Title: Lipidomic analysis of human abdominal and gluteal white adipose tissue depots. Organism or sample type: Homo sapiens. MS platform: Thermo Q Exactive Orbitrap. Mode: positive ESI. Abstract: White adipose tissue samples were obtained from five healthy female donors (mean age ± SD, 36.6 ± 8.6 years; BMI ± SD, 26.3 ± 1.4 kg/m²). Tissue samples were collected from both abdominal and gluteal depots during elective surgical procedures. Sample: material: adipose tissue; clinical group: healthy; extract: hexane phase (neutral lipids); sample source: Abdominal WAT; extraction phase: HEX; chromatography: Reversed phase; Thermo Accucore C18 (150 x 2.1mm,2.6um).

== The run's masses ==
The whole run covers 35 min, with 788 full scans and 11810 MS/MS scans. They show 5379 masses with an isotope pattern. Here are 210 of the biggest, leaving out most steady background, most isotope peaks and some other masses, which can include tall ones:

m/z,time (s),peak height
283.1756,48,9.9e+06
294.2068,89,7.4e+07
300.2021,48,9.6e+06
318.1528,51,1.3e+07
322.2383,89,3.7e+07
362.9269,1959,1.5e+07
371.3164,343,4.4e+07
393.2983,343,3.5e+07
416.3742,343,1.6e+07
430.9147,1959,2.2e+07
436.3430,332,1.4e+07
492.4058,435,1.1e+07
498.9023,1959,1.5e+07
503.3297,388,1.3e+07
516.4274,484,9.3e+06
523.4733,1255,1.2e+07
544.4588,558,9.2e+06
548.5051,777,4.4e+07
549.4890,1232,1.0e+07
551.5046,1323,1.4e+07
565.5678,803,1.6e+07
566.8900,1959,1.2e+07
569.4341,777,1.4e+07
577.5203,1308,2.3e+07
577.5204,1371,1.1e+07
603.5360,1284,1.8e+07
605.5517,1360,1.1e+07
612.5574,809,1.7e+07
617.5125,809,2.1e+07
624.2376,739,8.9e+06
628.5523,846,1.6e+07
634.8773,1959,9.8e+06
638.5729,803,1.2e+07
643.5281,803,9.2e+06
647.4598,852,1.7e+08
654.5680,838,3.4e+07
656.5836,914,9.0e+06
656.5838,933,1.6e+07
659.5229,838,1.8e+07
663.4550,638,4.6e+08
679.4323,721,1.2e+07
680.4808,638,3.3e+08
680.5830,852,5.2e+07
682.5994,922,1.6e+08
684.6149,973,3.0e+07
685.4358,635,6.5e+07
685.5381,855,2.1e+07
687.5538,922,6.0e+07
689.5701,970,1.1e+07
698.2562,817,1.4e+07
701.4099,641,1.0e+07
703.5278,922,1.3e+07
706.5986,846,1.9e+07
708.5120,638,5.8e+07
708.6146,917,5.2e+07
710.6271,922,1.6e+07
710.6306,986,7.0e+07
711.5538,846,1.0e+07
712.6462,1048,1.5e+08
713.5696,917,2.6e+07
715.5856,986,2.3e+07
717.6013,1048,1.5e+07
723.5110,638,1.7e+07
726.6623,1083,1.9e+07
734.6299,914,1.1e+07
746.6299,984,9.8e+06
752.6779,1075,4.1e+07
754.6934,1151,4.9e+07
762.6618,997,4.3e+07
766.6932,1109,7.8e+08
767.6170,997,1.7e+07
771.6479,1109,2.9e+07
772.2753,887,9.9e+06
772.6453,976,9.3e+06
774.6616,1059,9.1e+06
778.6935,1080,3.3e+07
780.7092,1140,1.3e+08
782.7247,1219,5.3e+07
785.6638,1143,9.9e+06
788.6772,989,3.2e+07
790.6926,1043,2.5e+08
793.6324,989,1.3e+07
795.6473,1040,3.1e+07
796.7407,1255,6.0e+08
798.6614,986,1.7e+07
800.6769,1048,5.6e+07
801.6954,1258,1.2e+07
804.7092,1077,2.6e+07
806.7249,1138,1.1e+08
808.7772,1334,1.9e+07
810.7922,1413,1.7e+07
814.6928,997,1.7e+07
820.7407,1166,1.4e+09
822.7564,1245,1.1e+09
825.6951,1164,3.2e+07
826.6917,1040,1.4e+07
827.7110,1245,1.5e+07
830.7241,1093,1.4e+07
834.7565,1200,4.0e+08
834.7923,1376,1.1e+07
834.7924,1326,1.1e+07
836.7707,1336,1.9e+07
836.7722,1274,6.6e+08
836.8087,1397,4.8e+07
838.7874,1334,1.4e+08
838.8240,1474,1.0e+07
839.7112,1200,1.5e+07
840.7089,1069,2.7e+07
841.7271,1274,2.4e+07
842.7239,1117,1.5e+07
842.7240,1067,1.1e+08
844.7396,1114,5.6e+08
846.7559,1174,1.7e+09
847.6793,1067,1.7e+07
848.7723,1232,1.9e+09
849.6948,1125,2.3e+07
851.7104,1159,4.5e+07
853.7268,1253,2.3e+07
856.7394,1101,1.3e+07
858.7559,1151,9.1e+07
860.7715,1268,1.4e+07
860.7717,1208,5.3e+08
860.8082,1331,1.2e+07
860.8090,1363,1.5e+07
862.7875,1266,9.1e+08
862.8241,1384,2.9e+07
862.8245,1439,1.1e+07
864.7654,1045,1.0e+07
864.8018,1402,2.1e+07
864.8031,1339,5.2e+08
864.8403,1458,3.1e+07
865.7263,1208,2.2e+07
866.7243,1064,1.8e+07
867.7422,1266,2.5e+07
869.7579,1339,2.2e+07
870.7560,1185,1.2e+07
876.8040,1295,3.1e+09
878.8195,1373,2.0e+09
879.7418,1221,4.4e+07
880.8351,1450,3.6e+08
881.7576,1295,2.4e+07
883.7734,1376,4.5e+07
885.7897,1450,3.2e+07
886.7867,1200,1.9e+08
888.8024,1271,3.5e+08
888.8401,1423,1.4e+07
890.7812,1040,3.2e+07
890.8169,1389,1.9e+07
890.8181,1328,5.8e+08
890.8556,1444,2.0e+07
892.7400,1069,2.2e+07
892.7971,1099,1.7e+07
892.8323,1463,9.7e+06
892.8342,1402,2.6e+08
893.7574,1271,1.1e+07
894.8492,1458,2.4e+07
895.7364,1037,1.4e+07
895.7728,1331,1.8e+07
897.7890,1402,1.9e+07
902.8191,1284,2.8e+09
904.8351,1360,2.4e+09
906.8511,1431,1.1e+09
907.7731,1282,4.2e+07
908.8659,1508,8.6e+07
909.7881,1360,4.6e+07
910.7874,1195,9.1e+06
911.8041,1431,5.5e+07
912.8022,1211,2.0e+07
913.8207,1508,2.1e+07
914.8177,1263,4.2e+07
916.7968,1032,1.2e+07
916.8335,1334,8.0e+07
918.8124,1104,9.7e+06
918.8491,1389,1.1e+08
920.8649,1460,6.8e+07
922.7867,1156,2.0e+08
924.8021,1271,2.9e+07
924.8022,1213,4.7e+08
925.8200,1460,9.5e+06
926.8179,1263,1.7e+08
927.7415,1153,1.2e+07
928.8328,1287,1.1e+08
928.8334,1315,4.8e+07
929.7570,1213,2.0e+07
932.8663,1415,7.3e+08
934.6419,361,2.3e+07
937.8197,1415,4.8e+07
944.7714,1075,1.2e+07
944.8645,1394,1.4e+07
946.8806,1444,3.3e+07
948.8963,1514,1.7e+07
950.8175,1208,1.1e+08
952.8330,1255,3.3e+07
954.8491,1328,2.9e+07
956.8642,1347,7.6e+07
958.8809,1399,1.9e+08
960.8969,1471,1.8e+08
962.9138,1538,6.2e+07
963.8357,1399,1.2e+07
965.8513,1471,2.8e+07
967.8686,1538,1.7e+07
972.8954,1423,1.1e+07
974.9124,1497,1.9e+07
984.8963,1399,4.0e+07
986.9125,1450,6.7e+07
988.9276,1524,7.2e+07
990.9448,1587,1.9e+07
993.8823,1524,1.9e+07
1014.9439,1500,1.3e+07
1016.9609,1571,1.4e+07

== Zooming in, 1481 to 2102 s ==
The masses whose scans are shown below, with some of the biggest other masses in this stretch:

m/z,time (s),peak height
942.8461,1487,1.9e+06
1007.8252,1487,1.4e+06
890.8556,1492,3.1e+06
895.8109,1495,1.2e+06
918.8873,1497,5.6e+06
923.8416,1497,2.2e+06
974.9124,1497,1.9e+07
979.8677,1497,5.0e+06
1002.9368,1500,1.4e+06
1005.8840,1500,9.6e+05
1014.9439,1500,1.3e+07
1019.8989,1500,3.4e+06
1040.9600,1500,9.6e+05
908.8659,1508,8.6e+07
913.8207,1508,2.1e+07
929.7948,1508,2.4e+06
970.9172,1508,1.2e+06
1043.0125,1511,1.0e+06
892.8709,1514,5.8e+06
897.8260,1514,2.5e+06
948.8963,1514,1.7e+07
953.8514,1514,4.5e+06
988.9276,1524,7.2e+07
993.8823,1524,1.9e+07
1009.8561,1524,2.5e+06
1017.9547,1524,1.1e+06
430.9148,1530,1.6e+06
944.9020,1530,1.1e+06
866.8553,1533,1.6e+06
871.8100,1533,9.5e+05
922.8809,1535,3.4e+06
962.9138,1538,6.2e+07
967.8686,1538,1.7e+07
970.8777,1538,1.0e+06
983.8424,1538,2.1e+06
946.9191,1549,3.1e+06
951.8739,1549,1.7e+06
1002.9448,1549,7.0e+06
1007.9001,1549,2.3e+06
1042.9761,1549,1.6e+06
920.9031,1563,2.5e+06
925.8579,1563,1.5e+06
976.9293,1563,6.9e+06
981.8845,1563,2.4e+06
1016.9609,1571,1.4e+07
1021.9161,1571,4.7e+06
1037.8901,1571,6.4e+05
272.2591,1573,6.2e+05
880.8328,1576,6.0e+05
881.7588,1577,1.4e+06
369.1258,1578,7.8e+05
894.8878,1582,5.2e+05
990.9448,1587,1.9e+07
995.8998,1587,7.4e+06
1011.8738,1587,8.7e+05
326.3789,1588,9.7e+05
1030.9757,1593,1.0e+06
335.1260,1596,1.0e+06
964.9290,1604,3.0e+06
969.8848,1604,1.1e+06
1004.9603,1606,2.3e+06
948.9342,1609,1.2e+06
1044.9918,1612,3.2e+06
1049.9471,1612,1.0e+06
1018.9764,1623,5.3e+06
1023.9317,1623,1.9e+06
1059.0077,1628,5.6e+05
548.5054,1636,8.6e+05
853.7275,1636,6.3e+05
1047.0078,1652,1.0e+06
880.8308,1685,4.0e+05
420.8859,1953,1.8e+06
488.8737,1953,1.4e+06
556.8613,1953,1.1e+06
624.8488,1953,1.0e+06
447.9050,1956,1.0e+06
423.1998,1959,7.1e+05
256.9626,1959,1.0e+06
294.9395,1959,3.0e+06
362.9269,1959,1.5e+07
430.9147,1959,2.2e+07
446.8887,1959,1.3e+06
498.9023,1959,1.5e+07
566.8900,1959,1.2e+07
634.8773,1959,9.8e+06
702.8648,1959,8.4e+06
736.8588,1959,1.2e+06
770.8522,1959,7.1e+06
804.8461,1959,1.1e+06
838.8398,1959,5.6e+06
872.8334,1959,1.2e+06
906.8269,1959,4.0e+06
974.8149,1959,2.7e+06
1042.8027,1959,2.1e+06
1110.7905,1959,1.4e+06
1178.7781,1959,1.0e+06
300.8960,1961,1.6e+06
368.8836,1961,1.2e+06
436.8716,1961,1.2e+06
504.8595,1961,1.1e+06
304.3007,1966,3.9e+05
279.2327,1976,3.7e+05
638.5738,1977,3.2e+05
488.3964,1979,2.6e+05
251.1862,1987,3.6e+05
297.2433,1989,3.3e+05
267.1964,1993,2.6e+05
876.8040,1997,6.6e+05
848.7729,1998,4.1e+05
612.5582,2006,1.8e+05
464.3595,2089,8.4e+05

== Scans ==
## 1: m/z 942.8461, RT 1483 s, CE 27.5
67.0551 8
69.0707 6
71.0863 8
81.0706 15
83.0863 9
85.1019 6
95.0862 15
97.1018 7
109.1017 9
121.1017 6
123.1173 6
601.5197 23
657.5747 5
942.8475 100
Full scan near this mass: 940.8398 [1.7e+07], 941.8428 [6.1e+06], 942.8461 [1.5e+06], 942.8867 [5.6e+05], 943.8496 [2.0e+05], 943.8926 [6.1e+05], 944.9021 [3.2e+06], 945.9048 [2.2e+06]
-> Composition C58H113NNaO6+; not identified further. Another ion of the same compound would help confirm this. (p = 0.92).
Assigned peaks: 67.0551 C5H7+ | 69.0707 C5H9+ | 71.0863 C5H11+ | 81.0706 C6H9+ | 83.0863 C6H11+ | 85.1019 C6H13+ | 95.0862 C7H11+ | 97.1018 C7H13+ | 109.1017 C8H13+ | 601.5197 C37H70NaO4+ | 942.8475 C58H113NNaO6+ precursor

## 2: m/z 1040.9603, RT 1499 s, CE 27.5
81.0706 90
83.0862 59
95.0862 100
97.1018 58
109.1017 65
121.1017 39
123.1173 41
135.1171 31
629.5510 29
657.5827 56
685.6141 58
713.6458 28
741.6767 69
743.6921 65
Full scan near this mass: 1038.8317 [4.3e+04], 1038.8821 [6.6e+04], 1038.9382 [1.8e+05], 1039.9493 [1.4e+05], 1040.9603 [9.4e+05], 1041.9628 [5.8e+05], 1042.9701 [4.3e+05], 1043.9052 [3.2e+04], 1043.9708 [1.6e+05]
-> Tentative composition C67H126NO6+.
Assigned peaks: 81.0706 C6H9+ | 83.0862 C6H11+ | 95.0862 C7H11+ | 97.1018 C7H13+ | 109.1017 C8H13+ | 657.5827 C43H77O4+ | 685.6141 C45H81O4+ | 713.6458 C47H85O4+ | 741.6767 C49H89O4+

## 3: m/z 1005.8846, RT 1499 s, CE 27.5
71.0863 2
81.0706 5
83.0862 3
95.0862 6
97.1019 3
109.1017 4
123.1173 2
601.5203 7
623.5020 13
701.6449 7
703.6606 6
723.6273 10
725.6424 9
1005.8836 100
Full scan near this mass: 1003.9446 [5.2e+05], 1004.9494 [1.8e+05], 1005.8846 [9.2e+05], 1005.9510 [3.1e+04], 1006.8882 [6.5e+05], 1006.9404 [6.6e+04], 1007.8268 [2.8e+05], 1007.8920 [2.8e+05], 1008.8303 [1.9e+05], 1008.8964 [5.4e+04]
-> Tentative composition C64H118NaO6+.
Assigned peaks: 71.0863 C5H11+ | 81.0706 C6H9+ | 83.0862 C6H11+ | 95.0862 C7H11+ | 97.1019 C7H13+ | 109.1017 C8H13+ | 623.5020 C39H68NaO4+ | 701.6449 C44H86NaO4+ | 703.6606 C44H88NaO4+ | 723.6273 C46H84NaO4+ | 1005.8836 C64H118NaO6+ precursor

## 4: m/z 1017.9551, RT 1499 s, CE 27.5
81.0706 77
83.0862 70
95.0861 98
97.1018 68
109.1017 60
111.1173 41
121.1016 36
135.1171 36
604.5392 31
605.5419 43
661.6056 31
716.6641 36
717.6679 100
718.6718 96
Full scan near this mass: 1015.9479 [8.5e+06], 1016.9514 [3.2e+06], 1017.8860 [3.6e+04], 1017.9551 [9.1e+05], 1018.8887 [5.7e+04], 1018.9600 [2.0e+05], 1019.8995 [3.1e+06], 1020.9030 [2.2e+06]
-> Composition C64H125N2O6+; not identified further. Another ion of the same compound would help confirm this. (p = 0.98).
Assigned peaks: 81.0706 C6H9+ | 83.0862 C6H11+ | 95.0861 C7H11+ | 97.1018 C7H13+ | 109.1017 C8H13+ | 111.1173 C8H15+ | 605.5419 C38H71NO4+• | 661.6056 C42H79NO4+• | 717.6679 C46H87NO4+•

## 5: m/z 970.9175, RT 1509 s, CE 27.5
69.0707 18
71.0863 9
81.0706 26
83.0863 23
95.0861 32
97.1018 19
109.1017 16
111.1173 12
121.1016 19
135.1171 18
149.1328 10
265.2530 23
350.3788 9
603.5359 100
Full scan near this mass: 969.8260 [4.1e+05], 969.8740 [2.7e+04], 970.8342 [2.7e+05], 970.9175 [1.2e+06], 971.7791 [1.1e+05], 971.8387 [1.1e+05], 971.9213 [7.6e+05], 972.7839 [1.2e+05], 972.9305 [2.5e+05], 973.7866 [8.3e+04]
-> Composition C63H120NO5+; not identified further. Another ion of the same compound would help confirm this. (p = 0.96).
Assigned peaks: 69.0707 C5H9+ | 71.0863 C5H11+ | 81.0706 C6H9+ | 83.0863 C6H11+ | 95.0861 C7H11+ | 97.1018 C7H13+ | 109.1017 C8H13+ | 111.1173 C8H15+ | 149.1328 C11H17+ | 265.2530 C18H33O+ | 350.3788 C24H48N+ | 603.5359 C39H71O4+

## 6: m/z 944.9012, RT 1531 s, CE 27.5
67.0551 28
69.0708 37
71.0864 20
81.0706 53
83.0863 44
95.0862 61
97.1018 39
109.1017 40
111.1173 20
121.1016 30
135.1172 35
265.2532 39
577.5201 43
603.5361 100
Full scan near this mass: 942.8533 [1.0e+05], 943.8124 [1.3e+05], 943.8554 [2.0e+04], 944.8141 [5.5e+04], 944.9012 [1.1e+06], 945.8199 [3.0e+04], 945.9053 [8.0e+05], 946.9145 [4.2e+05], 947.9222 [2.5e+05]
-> Composition C61H118NO5+; not identified further. Another ion of the same compound would help confirm this. (p = 0.94).
Assigned peaks: 67.0551 C5H7+ | 69.0708 C5H9+ | 71.0864 C5H11+ | 81.0706 C6H9+ | 83.0863 C6H11+ | 95.0862 C7H11+ | 97.1018 C7H13+ | 109.1017 C8H13+ | 111.1173 C8H15+ | 265.2532 C18H33O+ | 577.5201 C37H69O4+ | 603.5361 C39H71O4+

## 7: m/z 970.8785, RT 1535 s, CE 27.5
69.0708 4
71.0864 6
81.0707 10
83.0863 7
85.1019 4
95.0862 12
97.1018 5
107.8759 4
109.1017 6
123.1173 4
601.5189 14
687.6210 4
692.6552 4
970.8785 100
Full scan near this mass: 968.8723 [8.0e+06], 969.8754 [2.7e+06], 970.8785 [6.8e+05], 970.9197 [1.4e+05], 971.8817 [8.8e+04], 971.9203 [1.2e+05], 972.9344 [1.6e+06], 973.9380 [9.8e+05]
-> Composition C60H117NNaO6+; not identified further. Another ion of the same compound would help confirm this. (p = 0.92).
Assigned peaks: 69.0708 C5H9+ | 71.0864 C5H11+ | 81.0707 C6H9+ | 83.0863 C6H11+ | 85.1019 C6H13+ | 95.0862 C7H11+ | 97.1018 C7H13+ | 109.1017 C8H13+ | 601.5189 C37H70NaO4+ | 692.6552 C42H87NNaO4+ | 970.8785 C60H117NNaO6+ precursor

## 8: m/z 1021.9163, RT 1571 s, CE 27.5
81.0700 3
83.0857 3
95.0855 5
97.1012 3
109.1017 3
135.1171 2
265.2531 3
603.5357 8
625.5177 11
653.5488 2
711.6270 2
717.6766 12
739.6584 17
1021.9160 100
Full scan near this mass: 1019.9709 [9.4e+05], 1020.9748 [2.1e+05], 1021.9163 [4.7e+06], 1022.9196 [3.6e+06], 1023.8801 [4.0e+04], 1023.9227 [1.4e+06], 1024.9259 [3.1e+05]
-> Composition C65H122NaO6+; not identified further. (p = 0.97). Likely class: Glycerolipids. Another ion of the same compound would help confirm this.
Assigned peaks: 81.0700 C6H9+ | 83.0857 C6H11+ | 95.0855 C7H11+ | 97.1012 C7H13+ | 109.1017 C8H13+ | 265.2531 C18H33O+ | 625.5177 C39H70NaO4+ | 1021.9160 C65H122NaO6+ precursor

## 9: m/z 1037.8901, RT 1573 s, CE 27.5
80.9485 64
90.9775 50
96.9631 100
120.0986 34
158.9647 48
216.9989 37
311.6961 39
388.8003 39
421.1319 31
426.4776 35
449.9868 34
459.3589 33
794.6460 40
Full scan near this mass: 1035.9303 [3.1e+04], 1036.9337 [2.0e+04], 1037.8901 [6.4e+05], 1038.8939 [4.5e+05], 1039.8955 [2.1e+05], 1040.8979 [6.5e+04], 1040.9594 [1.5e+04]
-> Appears at about the same time as scan 8, and the two masses fit one molecule, C65H122O6, as [M+Na]+ there and [M+K]+ here. So this ion is probably C65H122KO6+.

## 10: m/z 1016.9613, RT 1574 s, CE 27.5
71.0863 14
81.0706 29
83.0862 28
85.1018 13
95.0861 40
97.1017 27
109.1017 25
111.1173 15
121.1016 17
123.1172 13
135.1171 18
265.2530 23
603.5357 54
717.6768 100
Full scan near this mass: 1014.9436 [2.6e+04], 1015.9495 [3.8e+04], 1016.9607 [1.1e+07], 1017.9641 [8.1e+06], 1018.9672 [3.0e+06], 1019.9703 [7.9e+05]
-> Elutes with scan 8, and together they fit one molecule, C65H122O6, as [M+Na]+ there and [M+NH4]+ here. Level 3: TG 62:2 | C65H122O6 | [M+NH4]+.
Assigned peaks: 71.0863 C5H11+ | 81.0706 C6H9+ | 83.0862 C6H11+ | 85.1018 C6H13+ | 95.0861 C7H11+ | 97.1017 C7H13+ | 109.1017 C8H13+ | 111.1173 C8H15+ | 603.5357 C39H71O4+ | 717.6768 C47H89O4+

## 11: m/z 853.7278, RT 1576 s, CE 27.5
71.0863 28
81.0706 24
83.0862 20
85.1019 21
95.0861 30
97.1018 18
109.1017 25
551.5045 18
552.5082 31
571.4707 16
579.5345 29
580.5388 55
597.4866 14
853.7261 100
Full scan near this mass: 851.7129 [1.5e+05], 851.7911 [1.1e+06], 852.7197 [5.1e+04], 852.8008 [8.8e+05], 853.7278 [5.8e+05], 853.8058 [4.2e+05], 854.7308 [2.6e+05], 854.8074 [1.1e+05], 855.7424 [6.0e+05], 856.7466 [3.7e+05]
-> Composition C53H98NaO6+; not identified further. This scan alone may not settle the call. (p = 0.94).
Assigned peaks: 71.0863 C5H11+ | 81.0706 C6H9+ | 83.0862 C6H11+ | 85.1019 C6H13+ | 95.0861 C7H11+ | 97.1018 C7H13+ | 109.1017 C8H13+ | 571.4707 C35H64NaO4+ | 579.5345 C35H72NaO4+ | 597.4866 C37H66NaO4+ | 853.7261 C53H98NaO6+ precursor

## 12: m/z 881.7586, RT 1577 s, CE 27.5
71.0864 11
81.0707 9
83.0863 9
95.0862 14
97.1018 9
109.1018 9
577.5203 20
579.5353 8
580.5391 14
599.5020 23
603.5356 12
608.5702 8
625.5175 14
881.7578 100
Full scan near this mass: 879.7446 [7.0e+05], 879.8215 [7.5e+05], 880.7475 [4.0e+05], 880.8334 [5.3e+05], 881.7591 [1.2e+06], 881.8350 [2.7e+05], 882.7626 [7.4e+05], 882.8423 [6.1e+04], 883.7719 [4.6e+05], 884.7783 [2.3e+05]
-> Likely formula C55H102O6 ([M+Na]+, ion C55H102NaO6+). (p = 0.90).
Assigned peaks: 71.0864 C5H11+ | 81.0707 C6H9+ | 83.0863 C6H11+ | 95.0862 C7H11+ | 97.1018 C7H13+ | 109.1018 C8H13+ | 579.5353 C35H72NaO4+ | 599.5020 C37H68NaO4+ | 625.5175 C39H70NaO4+ | 881.7578 C55H102NaO6+ precursor

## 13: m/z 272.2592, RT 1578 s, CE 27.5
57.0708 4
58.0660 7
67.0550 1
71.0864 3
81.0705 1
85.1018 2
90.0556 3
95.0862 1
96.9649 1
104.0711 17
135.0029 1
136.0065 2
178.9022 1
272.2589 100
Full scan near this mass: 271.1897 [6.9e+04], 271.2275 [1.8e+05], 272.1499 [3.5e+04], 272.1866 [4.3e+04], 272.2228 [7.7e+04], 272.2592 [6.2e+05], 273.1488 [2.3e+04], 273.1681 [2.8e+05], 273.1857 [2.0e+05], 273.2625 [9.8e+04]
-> Tentatively 2-(Dodecyldimethylammonio)acetate, CCCCCCCCCCCC[N+](C)(C)CC(=O)[O-] or a related isomer (C16H33NO2, [M+H]+). (p = 0.70).
Assigned peaks: 57.0708 C4H9+ | 58.0660 C3H8N+ | 67.0550 C5H7+ | 71.0864 C5H11+ | 81.0705 C6H9+ | 85.1018 C6H13+ | 90.0556 C3H8NO2+ | 95.0862 C7H11+ | 104.0711 C4H10NO2+ | 272.2589 C16H34NO2+ precursor

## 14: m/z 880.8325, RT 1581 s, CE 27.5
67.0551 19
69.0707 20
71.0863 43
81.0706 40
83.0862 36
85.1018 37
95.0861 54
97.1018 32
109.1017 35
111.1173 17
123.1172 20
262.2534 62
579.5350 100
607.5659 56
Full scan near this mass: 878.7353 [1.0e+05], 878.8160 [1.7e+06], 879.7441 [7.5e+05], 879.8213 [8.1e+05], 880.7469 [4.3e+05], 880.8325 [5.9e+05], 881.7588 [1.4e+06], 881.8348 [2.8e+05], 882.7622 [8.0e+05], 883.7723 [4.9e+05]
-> Tentative composition C55H110NO6+. (p = 0.76).
Assigned peaks: 67.0551 C5H7+ | 69.0707 C5H9+ | 71.0863 C5H11+ | 81.0706 C6H9+ | 83.0862 C6H11+ | 85.1018 C6H13+ | 95.0861 C7H11+ | 97.1018 C7H13+ | 109.1017 C8H13+ | 111.1173 C8H15+ | 262.2534 C18H32N+

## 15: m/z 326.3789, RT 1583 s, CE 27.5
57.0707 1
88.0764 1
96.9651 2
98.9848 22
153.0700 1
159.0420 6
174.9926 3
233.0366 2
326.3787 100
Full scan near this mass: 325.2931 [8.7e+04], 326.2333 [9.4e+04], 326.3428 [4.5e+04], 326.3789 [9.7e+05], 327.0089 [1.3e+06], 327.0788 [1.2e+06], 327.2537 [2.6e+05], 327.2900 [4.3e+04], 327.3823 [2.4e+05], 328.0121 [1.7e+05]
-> Tentative composition C22H48N+.

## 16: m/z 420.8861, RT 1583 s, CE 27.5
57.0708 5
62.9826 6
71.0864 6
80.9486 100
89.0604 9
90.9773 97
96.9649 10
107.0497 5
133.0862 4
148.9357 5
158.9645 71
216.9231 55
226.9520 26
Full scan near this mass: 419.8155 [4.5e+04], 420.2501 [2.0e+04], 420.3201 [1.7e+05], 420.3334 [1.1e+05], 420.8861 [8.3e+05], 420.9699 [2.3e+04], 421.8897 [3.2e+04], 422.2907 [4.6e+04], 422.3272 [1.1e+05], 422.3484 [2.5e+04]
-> Reads as inorganic or metal-containing ion. (p = 0.80)

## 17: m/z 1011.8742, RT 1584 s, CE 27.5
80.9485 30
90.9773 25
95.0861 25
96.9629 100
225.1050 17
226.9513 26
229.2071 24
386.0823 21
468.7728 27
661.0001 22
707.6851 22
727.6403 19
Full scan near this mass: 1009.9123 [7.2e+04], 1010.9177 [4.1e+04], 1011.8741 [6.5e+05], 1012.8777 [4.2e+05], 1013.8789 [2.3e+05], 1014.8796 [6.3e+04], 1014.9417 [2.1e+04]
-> Composition C63H120KO6+; not identified further. Another ion of the same compound would help confirm this.

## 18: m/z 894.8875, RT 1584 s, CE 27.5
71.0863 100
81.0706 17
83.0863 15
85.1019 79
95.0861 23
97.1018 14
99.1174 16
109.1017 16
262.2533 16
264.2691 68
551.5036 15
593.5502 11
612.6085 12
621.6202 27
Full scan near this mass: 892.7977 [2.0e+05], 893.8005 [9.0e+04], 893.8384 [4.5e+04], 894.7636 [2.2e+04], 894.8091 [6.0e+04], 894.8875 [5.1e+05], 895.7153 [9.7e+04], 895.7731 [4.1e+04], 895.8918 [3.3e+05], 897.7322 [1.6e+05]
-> Fragments with one fitting formula: 109.1017 C8H13+, 99.1174 C7H15+, 97.1018 C7H13+, 95.0861 C7H11+, 85.1019 C6H13+, 83.0863 C6H11+, 81.0706 C6H9+, 71.0863 C5H11+.

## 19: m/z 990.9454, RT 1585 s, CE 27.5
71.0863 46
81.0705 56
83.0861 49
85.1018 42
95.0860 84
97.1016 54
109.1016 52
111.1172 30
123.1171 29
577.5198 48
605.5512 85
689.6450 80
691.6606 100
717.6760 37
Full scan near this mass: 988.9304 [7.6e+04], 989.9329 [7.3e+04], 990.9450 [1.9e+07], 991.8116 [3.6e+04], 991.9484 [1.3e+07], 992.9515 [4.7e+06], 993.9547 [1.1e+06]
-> Appears at about the same time as scan 17, and the two masses fit one molecule, C63H120O6, as [M+K]+ there and [M+NH4]+ here. [M+NH4]+ of TG 60:1, C63H120O6 (rule-based lipid annotation).
Assigned peaks: 71.0863 C5H11+ | 81.0705 C6H9+ | 83.0861 C6H11+ | 85.1018 C6H13+ | 95.0860 C7H11+ | 97.1016 C7H13+ | 109.1016 C8H13+ | 111.1172 C8H15+ | 605.5512 C39H73O4+

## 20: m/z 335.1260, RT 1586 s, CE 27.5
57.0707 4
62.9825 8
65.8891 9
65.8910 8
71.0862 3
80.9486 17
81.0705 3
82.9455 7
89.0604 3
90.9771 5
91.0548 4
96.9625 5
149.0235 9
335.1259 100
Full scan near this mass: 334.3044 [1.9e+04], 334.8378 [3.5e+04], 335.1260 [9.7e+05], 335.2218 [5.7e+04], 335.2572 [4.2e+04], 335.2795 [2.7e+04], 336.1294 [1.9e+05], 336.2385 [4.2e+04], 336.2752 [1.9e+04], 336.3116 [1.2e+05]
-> Composition C19H20NaO4+; not identified further. Another ion of the same compound would help confirm this.

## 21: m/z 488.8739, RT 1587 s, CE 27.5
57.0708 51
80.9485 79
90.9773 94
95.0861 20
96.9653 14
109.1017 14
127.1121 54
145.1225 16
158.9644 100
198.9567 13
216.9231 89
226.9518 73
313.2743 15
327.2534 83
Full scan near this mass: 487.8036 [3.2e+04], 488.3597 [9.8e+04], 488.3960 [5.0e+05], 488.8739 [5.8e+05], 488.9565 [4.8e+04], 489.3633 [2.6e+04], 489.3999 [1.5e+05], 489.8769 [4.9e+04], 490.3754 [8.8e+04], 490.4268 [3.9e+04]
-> Reads as salt cluster ion (C6O6ClF9Na5+). (p = 0.73)

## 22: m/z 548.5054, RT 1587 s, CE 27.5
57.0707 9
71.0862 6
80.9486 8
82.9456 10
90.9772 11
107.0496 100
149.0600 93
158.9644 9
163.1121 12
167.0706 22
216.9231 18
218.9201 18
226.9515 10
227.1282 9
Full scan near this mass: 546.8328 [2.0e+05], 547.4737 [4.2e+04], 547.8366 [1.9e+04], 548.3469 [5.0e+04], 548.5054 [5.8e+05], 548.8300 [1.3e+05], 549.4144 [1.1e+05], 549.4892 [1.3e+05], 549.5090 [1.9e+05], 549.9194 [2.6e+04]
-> [M+NH4]+ of C35H62O3; probably Irganox 1076, CCCCCCCCCCCCCCCCCCOC(=O)CCc1cc(C(C)(C)C)c(O)c(C(C)(C)C)c1 or a near isomer. (p = 0.82).
Assigned peaks: 57.0707 C4H9+ | 71.0862 C5H11+ | 107.0496 C7H7O+ | 149.0600 C9H9O2+ | 163.1121 C11H15O+ | 167.0706 C9H11O3+

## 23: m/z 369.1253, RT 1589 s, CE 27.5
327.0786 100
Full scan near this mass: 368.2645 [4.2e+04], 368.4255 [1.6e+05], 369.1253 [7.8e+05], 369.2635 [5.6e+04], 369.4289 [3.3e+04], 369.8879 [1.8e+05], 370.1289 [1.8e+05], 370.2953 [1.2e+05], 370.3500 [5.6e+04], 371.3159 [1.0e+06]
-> Tentatively 2-Isopropylphenyl diphenyl phosphate, CC(C)c1ccccc1OP(=O)(Oc1ccccc1)Oc1ccccc1 (C21H21O4P, [M+H]+). (p = 0.57).
Assigned peaks: 327.0786 C18H16O4P+
Ranked candidates for C21H21O4P [M+H]+: 0.57 2-Isopropylphenyl diphenyl phosphate, CC(C)c1ccccc1OP(=O)(Oc1ccccc1)Oc1ccccc1 | 0.16 diphenyl (4-propan-2-ylphenyl) phosphate, CC(C)c1ccc(OP(=O)(Oc2ccccc2)Oc2ccccc2)cc1 | 0.27 other

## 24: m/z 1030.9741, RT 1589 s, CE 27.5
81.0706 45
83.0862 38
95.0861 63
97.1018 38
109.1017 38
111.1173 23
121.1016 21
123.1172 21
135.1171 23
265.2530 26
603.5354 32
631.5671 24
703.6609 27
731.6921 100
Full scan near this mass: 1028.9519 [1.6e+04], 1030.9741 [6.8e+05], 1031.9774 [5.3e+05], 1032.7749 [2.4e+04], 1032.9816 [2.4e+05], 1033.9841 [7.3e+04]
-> Composition C66H128NO6+; not identified further. (p = 0.99).
Assigned peaks: 81.0706 C6H9+ | 83.0862 C6H11+ | 95.0861 C7H11+ | 97.1018 C7H13+ | 109.1017 C8H13+ | 111.1173 C8H15+ | 265.2530 C18H33O+ | 631.5671 C41H75O4+ | 703.6609 C46H87O4+

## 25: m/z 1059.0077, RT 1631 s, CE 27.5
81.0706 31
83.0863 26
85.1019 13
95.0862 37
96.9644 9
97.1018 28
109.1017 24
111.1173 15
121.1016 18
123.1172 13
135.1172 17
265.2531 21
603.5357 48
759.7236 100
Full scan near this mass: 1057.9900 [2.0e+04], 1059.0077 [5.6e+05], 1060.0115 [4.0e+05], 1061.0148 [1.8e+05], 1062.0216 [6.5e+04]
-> Likely formula C68H128O6 ([M+NH4]+, ion C68H132NO6+). (p = 0.94).
Assigned peaks: 81.0706 C6H9+ | 83.0863 C6H11+ | 85.1019 C6H13+ | 95.0862 C7H11+ | 97.1018 C7H13+ | 109.1017 C8H13+ | 111.1173 C8H15+ | 265.2531 C18H33O+ | 603.5357 C39H71O4+ | 759.7236 C50H95O4+

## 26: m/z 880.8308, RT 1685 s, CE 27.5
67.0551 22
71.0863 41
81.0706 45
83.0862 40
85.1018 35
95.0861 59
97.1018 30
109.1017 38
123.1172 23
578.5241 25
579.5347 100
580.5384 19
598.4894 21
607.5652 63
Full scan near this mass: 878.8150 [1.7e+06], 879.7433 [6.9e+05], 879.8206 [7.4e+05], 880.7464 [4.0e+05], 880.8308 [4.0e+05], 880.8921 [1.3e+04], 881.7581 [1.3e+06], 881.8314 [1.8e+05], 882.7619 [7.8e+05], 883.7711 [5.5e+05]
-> Composition C55H110NO6+; not identified further. (p = 1.00) The spectrum may be mixed.
Assigned peaks: 67.0551 C5H7+ | 71.0863 C5H11+ | 81.0706 C6H9+ | 83.0862 C6H11+ | 85.1018 C6H13+ | 95.0861 C7H11+ | 97.1018 C7H13+ | 109.1017 C8H13+

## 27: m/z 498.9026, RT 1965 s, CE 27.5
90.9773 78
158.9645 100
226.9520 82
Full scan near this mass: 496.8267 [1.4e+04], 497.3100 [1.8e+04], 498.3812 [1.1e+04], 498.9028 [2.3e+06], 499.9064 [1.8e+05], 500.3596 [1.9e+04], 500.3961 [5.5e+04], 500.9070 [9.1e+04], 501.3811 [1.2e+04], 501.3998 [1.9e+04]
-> Reads as salt cluster ion. (p = 0.96)

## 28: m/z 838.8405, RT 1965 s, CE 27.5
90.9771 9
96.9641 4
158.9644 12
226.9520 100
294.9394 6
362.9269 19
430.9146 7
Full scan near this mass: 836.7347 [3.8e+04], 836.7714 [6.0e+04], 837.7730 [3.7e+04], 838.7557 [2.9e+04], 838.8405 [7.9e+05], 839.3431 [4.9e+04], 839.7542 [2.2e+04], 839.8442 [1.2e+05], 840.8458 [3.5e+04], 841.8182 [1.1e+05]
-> Reads as salt cluster ion. (p = 0.82)

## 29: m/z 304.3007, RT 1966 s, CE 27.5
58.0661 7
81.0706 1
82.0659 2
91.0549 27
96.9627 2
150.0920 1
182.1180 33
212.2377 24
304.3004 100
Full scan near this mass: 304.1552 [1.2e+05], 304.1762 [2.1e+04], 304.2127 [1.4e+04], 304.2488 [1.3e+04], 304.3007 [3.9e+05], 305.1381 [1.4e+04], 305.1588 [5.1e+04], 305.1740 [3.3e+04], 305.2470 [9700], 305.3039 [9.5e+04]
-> Benzododecinium, CCCCCCCCCCCC[N+](C)(C)Cc1ccccc1 or a close isomer (C21H38N, [M]+). (p = 0.97).
Assigned peaks: 58.0661 C3H8N+ | 81.0706 C6H9+ | 82.0659 C5H8N+ | 91.0549 C7H7+ | 212.2377 C14H30N+ | 304.3004 C21H38N+ precursor

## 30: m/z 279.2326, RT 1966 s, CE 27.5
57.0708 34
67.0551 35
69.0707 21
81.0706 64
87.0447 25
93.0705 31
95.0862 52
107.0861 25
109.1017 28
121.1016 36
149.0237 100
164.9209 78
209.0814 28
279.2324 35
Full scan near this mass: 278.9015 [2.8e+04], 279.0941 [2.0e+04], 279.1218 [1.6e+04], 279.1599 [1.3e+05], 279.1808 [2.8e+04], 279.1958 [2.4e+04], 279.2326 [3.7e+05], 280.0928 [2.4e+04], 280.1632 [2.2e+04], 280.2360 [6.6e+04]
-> Composition C18H31O2+; not identified further. (p = 0.98).
Assigned peaks: 57.0708 C4H9+ | 67.0551 C5H7+ | 69.0707 C5H9+ | 81.0706 C6H9+ | 87.0447 C4H7O2+ | 93.0705 C7H9+ | 95.0862 C7H11+ | 107.0861 C8H11+ | 109.1017 C8H13+ | 279.2324 C18H31O2+ precursor

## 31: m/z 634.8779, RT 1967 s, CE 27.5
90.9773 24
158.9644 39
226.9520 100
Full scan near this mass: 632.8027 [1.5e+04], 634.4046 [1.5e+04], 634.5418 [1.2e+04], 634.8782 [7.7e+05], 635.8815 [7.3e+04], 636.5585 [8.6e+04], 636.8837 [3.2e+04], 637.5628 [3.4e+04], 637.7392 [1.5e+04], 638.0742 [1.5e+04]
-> Reads as salt cluster ion. (p = 0.80)

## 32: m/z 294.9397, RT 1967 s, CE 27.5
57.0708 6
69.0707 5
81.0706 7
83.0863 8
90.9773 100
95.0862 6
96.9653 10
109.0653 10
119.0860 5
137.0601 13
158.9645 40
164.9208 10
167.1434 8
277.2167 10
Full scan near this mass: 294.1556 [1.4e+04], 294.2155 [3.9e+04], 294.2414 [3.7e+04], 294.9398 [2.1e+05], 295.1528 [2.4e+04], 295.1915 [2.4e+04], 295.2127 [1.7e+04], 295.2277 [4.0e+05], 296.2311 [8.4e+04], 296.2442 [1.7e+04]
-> Reads as salt cluster ion. This scan alone may not settle the call. (p = 0.78) The spectrum may be mixed.

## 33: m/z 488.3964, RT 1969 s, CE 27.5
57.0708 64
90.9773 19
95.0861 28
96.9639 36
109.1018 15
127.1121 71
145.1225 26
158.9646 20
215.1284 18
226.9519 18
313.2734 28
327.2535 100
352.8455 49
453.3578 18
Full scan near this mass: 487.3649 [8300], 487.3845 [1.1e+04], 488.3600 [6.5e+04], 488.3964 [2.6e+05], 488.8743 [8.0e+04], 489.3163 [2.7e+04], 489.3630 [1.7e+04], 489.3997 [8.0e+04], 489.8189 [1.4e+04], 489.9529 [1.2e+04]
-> Tentative composition C27H54NO6+.
Assigned peaks: 57.0708 C4H9+ | 95.0861 C7H11+ | 109.1018 C8H13+ | 127.1121 C8H15O+ | 145.1225 C8H17O2+ | 215.1284 C11H19O4+ | 327.2535 C19H35O4+

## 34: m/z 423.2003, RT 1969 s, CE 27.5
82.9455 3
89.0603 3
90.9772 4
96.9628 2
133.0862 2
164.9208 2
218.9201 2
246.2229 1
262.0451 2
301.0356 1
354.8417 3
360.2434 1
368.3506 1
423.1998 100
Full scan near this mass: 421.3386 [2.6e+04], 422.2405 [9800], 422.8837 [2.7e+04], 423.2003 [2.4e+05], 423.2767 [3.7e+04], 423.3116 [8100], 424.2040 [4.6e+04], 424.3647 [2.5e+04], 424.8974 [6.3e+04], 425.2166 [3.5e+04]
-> Composition C20H32NaO8+; not identified further. Another ion of the same compound would help confirm this.

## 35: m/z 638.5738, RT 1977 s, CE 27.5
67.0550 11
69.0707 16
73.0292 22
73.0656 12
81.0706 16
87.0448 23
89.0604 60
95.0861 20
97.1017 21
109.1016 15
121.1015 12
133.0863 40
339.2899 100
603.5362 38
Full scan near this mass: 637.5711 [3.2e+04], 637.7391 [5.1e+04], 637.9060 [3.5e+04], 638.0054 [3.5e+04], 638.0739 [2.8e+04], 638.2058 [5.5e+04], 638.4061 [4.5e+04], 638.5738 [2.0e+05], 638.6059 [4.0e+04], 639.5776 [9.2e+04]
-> Likely formula C39H72O5 ([M+NH4]+, ion C39H76NO5+). (p = 0.95). Likely class: Glycerolipids.
Assigned peaks: 67.0550 C5H7+ | 69.0707 C5H9+ | 73.0292 C3H5O2+ | 73.0656 C4H9O+ | 81.0706 C6H9+ | 87.0448 C4H7O2+ | 95.0861 C7H11+ | 97.1017 C7H13+ | 109.1016 C8H13+ | 339.2899 C21H39O3+ | 603.5362 C39H71O4+

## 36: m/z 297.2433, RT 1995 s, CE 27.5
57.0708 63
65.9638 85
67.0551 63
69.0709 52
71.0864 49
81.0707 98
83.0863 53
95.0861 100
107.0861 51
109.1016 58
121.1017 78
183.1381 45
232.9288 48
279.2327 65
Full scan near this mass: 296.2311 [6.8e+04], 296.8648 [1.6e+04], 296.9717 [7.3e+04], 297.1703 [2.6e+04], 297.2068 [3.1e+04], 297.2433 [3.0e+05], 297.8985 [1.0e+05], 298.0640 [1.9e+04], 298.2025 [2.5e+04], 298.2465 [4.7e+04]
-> Composition C18H33O3+; not identified further. (p = 1.00).
Assigned peaks: 57.0708 C4H9+ | 67.0551 C5H7+ | 69.0709 C5H9+ | 71.0864 C5H11+ | 81.0707 C6H9+ | 83.0863 C6H11+ | 95.0861 C7H11+ | 107.0861 C8H11+ | 109.1016 C8H13+ | 183.1381 C11H19O2+ | 279.2327 C18H31O2+

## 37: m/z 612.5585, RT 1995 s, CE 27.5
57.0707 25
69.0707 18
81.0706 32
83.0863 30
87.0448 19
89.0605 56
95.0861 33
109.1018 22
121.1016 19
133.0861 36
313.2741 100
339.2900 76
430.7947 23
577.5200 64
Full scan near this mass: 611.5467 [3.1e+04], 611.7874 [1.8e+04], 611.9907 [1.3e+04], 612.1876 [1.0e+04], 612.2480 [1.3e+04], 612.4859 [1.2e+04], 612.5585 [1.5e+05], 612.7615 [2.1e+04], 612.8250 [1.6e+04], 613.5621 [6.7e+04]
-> [M+NH4]+ of DG 16:0_18:1, C37H70O5 (rule-based lipid annotation). Double-bond positions are not determined.
Assigned peaks: 57.0707 C4H9+ | 69.0707 C5H9+ | 81.0706 C6H9+ | 83.0863 C6H11+ | 87.0448 C4H7O2+ | 95.0861 C7H11+ | 109.1018 C8H13+ | 339.2900 C21H39O3+ | 577.5200 C37H69O4+

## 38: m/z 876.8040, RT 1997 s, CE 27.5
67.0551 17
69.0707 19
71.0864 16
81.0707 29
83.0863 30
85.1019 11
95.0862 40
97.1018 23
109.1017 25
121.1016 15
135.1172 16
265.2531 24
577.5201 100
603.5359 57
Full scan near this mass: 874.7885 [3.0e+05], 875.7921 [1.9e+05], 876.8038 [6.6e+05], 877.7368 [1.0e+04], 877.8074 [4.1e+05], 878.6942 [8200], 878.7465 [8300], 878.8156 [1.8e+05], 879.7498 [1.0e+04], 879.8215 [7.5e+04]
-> Level 3: TG 52:2 | C55H102O6 | [M+NH4]+. Only the total of carbons and double bonds is known.
Assigned peaks: 67.0551 C5H7+ | 69.0707 C5H9+ | 71.0864 C5H11+ | 81.0707 C6H9+ | 83.0863 C6H11+ | 85.1019 C6H13+ | 95.0862 C7H11+ | 97.1018 C7H13+ | 109.1017 C8H13+ | 265.2531 C18H33O+ | 577.5201 C37H69O4+ | 603.5359 C39H71O4+

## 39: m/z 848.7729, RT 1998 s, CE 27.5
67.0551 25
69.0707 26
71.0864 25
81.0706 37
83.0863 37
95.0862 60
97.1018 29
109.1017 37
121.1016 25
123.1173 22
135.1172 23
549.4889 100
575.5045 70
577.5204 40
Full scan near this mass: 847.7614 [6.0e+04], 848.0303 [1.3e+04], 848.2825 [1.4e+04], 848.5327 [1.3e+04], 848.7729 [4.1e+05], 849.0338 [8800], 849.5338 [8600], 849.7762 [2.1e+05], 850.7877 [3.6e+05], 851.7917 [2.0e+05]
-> [M+NH4]+ of TG 50:2, C53H98O6 (rule-based lipid annotation). Sum composition; the individual chains are not resolved.
Assigned peaks: 67.0551 C5H7+ | 69.0707 C5H9+ | 71.0864 C5H11+ | 81.0706 C6H9+ | 83.0863 C6H11+ | 95.0862 C7H11+ | 97.1018 C7H13+ | 109.1017 C8H13+ | 549.4889 C35H65O4+ | 575.5045 C37H67O4+ | 577.5204 C37H69O4+

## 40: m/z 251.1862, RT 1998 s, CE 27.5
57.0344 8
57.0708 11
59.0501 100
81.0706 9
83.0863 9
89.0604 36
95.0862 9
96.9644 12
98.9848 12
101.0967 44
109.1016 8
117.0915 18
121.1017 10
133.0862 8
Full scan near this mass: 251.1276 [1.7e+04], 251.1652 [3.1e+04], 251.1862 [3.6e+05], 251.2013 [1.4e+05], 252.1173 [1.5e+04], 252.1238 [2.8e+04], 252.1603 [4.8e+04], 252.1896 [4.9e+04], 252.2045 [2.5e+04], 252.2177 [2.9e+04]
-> Likely formula C12H26O5 ([M+H]+, ion C12H27O5+). (p = 0.98).
Assigned peaks: 57.0344 C3H5O+ | 57.0708 C4H9+ | 59.0501 C3H7O+ | 81.0706 C6H9+ | 83.0863 C6H11+ | 89.0604 C4H9O2+ | 95.0862 C7H11+ | 101.0967 C6H13O+ | 109.1016 C8H13+ | 117.0915 C6H13O2+ | 133.0862 C6H13O3+

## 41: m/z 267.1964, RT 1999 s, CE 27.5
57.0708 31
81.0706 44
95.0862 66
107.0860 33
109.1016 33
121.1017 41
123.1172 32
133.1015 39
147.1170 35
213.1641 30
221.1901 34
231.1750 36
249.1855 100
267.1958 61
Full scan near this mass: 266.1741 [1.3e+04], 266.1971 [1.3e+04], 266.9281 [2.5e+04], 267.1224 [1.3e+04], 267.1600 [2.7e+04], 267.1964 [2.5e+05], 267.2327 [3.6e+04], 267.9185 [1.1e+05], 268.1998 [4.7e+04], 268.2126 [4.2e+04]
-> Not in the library, but it fragments like b-Caryophyllene oxide (C=C1CCC2OC2(C)CCC2C1CC2(C)C) offset by +46.0055 = +CH2O2. So [M+H]+ of C16H26O3. The scaffold is a hypothesis.
Assigned peaks: 57.0708 C4H9+ | 81.0706 C6H9+ | 95.0862 C7H11+ | 107.0860 C8H11+ | 109.1016 C8H13+ | 133.1015 C10H13+ | 147.1170 C11H15+ | 249.1855 C16H25O2+ | 267.1958 C16H27O3+ precursor

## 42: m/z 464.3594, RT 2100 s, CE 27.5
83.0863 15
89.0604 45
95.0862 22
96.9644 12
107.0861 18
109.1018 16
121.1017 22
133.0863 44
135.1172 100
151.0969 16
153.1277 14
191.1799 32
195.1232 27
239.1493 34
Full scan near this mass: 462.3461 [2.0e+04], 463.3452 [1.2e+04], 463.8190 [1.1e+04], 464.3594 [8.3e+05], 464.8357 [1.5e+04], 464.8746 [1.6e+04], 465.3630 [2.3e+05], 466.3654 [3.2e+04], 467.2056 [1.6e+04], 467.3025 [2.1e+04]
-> Level 4: C24H46O7 | [M+NH4]+.
Assigned peaks: 83.0863 C6H11+ | 95.0862 C7H11+ | 107.0861 C8H11+ | 109.1018 C8H13+ | 151.0969 C6H15O4+ | 153.1277 C10H17O+ | 191.1799 C14H23+ | 195.1232 C8H19O5+ | 239.1493 C10H23O6+

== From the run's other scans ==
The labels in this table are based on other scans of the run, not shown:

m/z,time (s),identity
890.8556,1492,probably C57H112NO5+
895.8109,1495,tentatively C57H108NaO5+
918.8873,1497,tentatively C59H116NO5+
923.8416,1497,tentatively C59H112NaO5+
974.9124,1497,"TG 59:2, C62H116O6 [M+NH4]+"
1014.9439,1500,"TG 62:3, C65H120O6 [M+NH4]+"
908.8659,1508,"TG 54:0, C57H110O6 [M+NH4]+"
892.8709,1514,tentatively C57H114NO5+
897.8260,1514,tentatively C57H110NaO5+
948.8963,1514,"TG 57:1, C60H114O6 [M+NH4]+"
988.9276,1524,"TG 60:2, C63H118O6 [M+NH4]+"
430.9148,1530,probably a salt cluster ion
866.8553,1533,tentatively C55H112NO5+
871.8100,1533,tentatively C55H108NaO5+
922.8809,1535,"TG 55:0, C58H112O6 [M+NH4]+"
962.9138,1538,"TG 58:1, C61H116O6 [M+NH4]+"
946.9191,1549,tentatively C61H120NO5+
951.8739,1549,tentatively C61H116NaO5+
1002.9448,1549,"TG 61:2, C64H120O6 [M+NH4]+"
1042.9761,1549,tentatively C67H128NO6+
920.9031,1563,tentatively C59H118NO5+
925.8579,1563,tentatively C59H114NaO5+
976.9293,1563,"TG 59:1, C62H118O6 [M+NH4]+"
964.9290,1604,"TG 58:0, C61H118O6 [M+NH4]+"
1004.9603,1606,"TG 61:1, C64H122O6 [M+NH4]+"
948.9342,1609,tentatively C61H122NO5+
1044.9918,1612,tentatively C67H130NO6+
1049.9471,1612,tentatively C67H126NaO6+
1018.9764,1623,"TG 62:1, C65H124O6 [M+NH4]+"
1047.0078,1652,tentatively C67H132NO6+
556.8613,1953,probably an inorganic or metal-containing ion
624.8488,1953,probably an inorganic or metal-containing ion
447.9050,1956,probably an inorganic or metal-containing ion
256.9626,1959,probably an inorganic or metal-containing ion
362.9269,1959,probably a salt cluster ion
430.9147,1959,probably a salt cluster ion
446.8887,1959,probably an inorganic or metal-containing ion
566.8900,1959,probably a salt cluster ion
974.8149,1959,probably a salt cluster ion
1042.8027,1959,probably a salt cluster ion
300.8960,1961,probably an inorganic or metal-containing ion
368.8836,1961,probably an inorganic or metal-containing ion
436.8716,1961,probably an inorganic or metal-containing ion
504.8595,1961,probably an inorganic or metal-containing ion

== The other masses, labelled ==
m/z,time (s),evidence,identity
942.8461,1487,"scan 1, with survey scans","probably an isotope peak of 939.8366, and not the ion that its scan alone suggests"
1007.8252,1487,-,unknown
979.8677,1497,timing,probably [M+Na]+ of the molecule that gives 974.9124 (TG 59:2)
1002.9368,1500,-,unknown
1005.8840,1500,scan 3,tentatively C64H118NaO6+
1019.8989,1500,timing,probably [M+Na]+ of the molecule that gives 1014.9439 (TG 62:3)
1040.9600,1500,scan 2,tentatively C67H126NO6+
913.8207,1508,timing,probably [M+Na]+ of the molecule that gives 908.8659 (TG 54:0)
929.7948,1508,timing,probably [M+K]+ of the molecule that gives 908.8659 (TG 54:0)
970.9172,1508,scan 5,probably C63H120NO5+
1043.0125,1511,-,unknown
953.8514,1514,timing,probably [M+Na]+ of the molecule that gives 948.8963 (TG 57:1)
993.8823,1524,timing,probably [M+Na]+ of the molecule that gives 988.9276 (TG 60:2)
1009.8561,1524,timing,probably [M+K]+ of the molecule that gives 988.9276 (TG 60:2)
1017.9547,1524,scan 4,probably C64H125N2O6+
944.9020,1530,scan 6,probably C61H118NO5+
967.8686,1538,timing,probably [M+Na]+ of the molecule that gives 962.9138 (TG 58:1)
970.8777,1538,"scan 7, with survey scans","probably an isotope peak of 967.8686, and not the ion that its scan alone suggests"
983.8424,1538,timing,probably [M+K]+ of the molecule that gives 962.9138 (TG 58:1)
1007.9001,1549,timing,probably [M+Na]+ of the molecule that gives 1002.9448 (TG 61:2)
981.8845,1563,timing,probably [M+Na]+ of the molecule that gives 976.9293 (TG 59:1)
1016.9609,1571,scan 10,"TG 62:2, C65H122O6 [M+NH4]+"
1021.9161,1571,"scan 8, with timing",probably [M+Na]+ of the molecule that gives 1016.9609 (TG 62:2)
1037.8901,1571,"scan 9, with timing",probably [M+K]+ of the molecule that gives 1016.9609 (TG 62:2)
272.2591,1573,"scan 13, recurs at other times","tentatively 2-(Dodecyldimethylammonio)acetate or an isomer, C16H33NO2 [M+H]+, usually a lab contaminant (perhaps background, or a peak's tail)"
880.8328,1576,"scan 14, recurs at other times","tentatively C55H110NO6+ (perhaps background, or a peak's tail)"
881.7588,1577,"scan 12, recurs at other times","probably C55H102O6 [M+Na]+ (perhaps background, or a peak's tail)"
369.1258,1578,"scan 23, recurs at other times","tentatively 2-Isopropylphenyl diphenyl phosphate, C21H21O4P [M+H]+, usually a lab contaminant (perhaps background, or a peak's tail)"
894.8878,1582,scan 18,unknown
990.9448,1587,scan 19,"TG 60:1, C63H120O6 [M+NH4]+"
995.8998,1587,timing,probably [M+Na]+ of the molecule that gives 990.9448 (TG 60:1)
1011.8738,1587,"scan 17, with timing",probably [M+K]+ of the molecule that gives 990.9448 (TG 60:1)
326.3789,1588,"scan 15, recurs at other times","tentatively C22H48N+ (perhaps background, or a peak's tail)"
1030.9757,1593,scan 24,C66H128NO6+
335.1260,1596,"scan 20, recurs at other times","probably C19H20NaO4+ (perhaps background, or a peak's tail)"
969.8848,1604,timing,probably [M+Na]+ of the molecule that gives 964.9290 (TG 58:0)
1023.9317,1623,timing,probably [M+Na]+ of the molecule that gives 1018.9764 (TG 62:1)
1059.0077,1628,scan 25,probably C68H128O6 [M+NH4]+
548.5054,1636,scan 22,"likely Irganox 1076 or an isomer, C35H62O3 [M+NH4]+, usually a lab contaminant"
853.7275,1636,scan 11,probably C53H98NaO6+
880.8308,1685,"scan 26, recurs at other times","C55H110NO6+ (the spectrum may be mixed) (perhaps background, or a peak's tail)"
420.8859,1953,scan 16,probably an inorganic or metal-containing ion
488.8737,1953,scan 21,probably a salt cluster ion
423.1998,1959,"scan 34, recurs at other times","probably C20H32NaO8+ (perhaps background, or a peak's tail)"
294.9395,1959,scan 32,probably a salt cluster ion
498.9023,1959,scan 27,probably a salt cluster ion
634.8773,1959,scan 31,probably a salt cluster ion
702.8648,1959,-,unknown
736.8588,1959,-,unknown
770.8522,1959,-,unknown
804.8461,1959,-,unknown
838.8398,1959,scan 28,probably a salt cluster ion
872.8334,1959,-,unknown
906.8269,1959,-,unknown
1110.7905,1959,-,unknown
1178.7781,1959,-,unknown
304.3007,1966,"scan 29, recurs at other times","Benzododecinium or an isomer, C21H38N [M]+, usually a lab contaminant (perhaps background, or a peak's tail)"
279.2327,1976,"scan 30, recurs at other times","C18H31O2+ (perhaps background, or a peak's tail)"
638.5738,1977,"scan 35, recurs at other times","probably C39H72O5 [M+NH4]+ (perhaps background, or a peak's tail)"
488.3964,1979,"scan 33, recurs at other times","tentatively C27H54NO6+ (perhaps background, or a peak's tail)"
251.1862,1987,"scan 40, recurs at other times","probably C12H26O5 [M+H]+ (perhaps background, or a peak's tail)"
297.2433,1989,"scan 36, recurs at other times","C18H33O3+ (perhaps background, or a peak's tail)"
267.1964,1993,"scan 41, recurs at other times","probably C16H26O3 [M+H]+ (perhaps background, or a peak's tail)"
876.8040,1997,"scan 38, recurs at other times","TG 52:2, C55H102O6 [M+NH4]+ (perhaps background, or a peak's tail)"
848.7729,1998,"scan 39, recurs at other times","TG 50:2, C53H98O6 [M+NH4]+ (perhaps background, or a peak's tail)"
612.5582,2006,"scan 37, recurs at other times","DG 16:0_18:1, C37H70O5 [M+NH4]+ (perhaps background, or a peak's tail)"
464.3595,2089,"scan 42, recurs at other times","probably C24H46O7 [M+NH4]+ (perhaps background, or a peak's tail)"

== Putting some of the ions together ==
- At 1497 s, 2 masses probably come from one molecule, TG 59:2 (C62H116O6): 974.9124 [M+NH4]+ and 979.8677 [M+Na]+.
- At 1500 s, 2 masses probably come from one molecule, TG 62:3 (C65H120O6): 1014.9439 [M+NH4]+ and 1019.8989 [M+Na]+.
- At 1508 s, 3 masses probably come from one molecule, TG 54:0 (C57H110O6): 908.8659 [M+NH4]+, 913.8207 [M+Na]+ and 929.7948 [M+K]+.
- At 1514 s, 2 masses probably come from one molecule, TG 57:1 (C60H114O6): 948.8963 [M+NH4]+ and 953.8514 [M+Na]+.
- At 1524 s, 3 masses probably come from one molecule, TG 60:2 (C63H118O6): 988.9276 [M+NH4]+, 993.8823 [M+Na]+ and 1009.8561 [M+K]+.
- At 1538 s, 3 masses probably come from one molecule, TG 58:1 (C61H116O6): 962.9138 [M+NH4]+, 967.8686 [M+Na]+ and 983.8424 [M+K]+.
- At 1549 s, 2 masses probably come from one molecule, TG 61:2 (C64H120O6): 1002.9448 [M+NH4]+ and 1007.9001 [M+Na]+.
- At 1563 s, 2 masses probably come from one molecule, TG 59:1 (C62H118O6): 976.9293 [M+NH4]+ and 981.8845 [M+Na]+.
- At 1571 s, 3 masses probably come from one molecule, TG 62:2 (C65H122O6): 1016.9609 [M+NH4]+, 1021.9161 [M+Na]+ and 1037.8901 [M+K]+.
- At 1587 s, 3 masses probably come from one molecule, TG 60:1 (C63H120O6): 990.9448 [M+NH4]+, 995.8998 [M+Na]+ and 1011.8738 [M+K]+.
- At 1604 s, 2 masses probably come from one molecule, TG 58:0 (C61H118O6): 964.9290 [M+NH4]+ and 969.8848 [M+Na]+.
- At 1623 s, 2 masses probably come from one molecule, TG 62:1 (C65H124O6): 1018.9764 [M+NH4]+ and 1023.9317 [M+Na]+.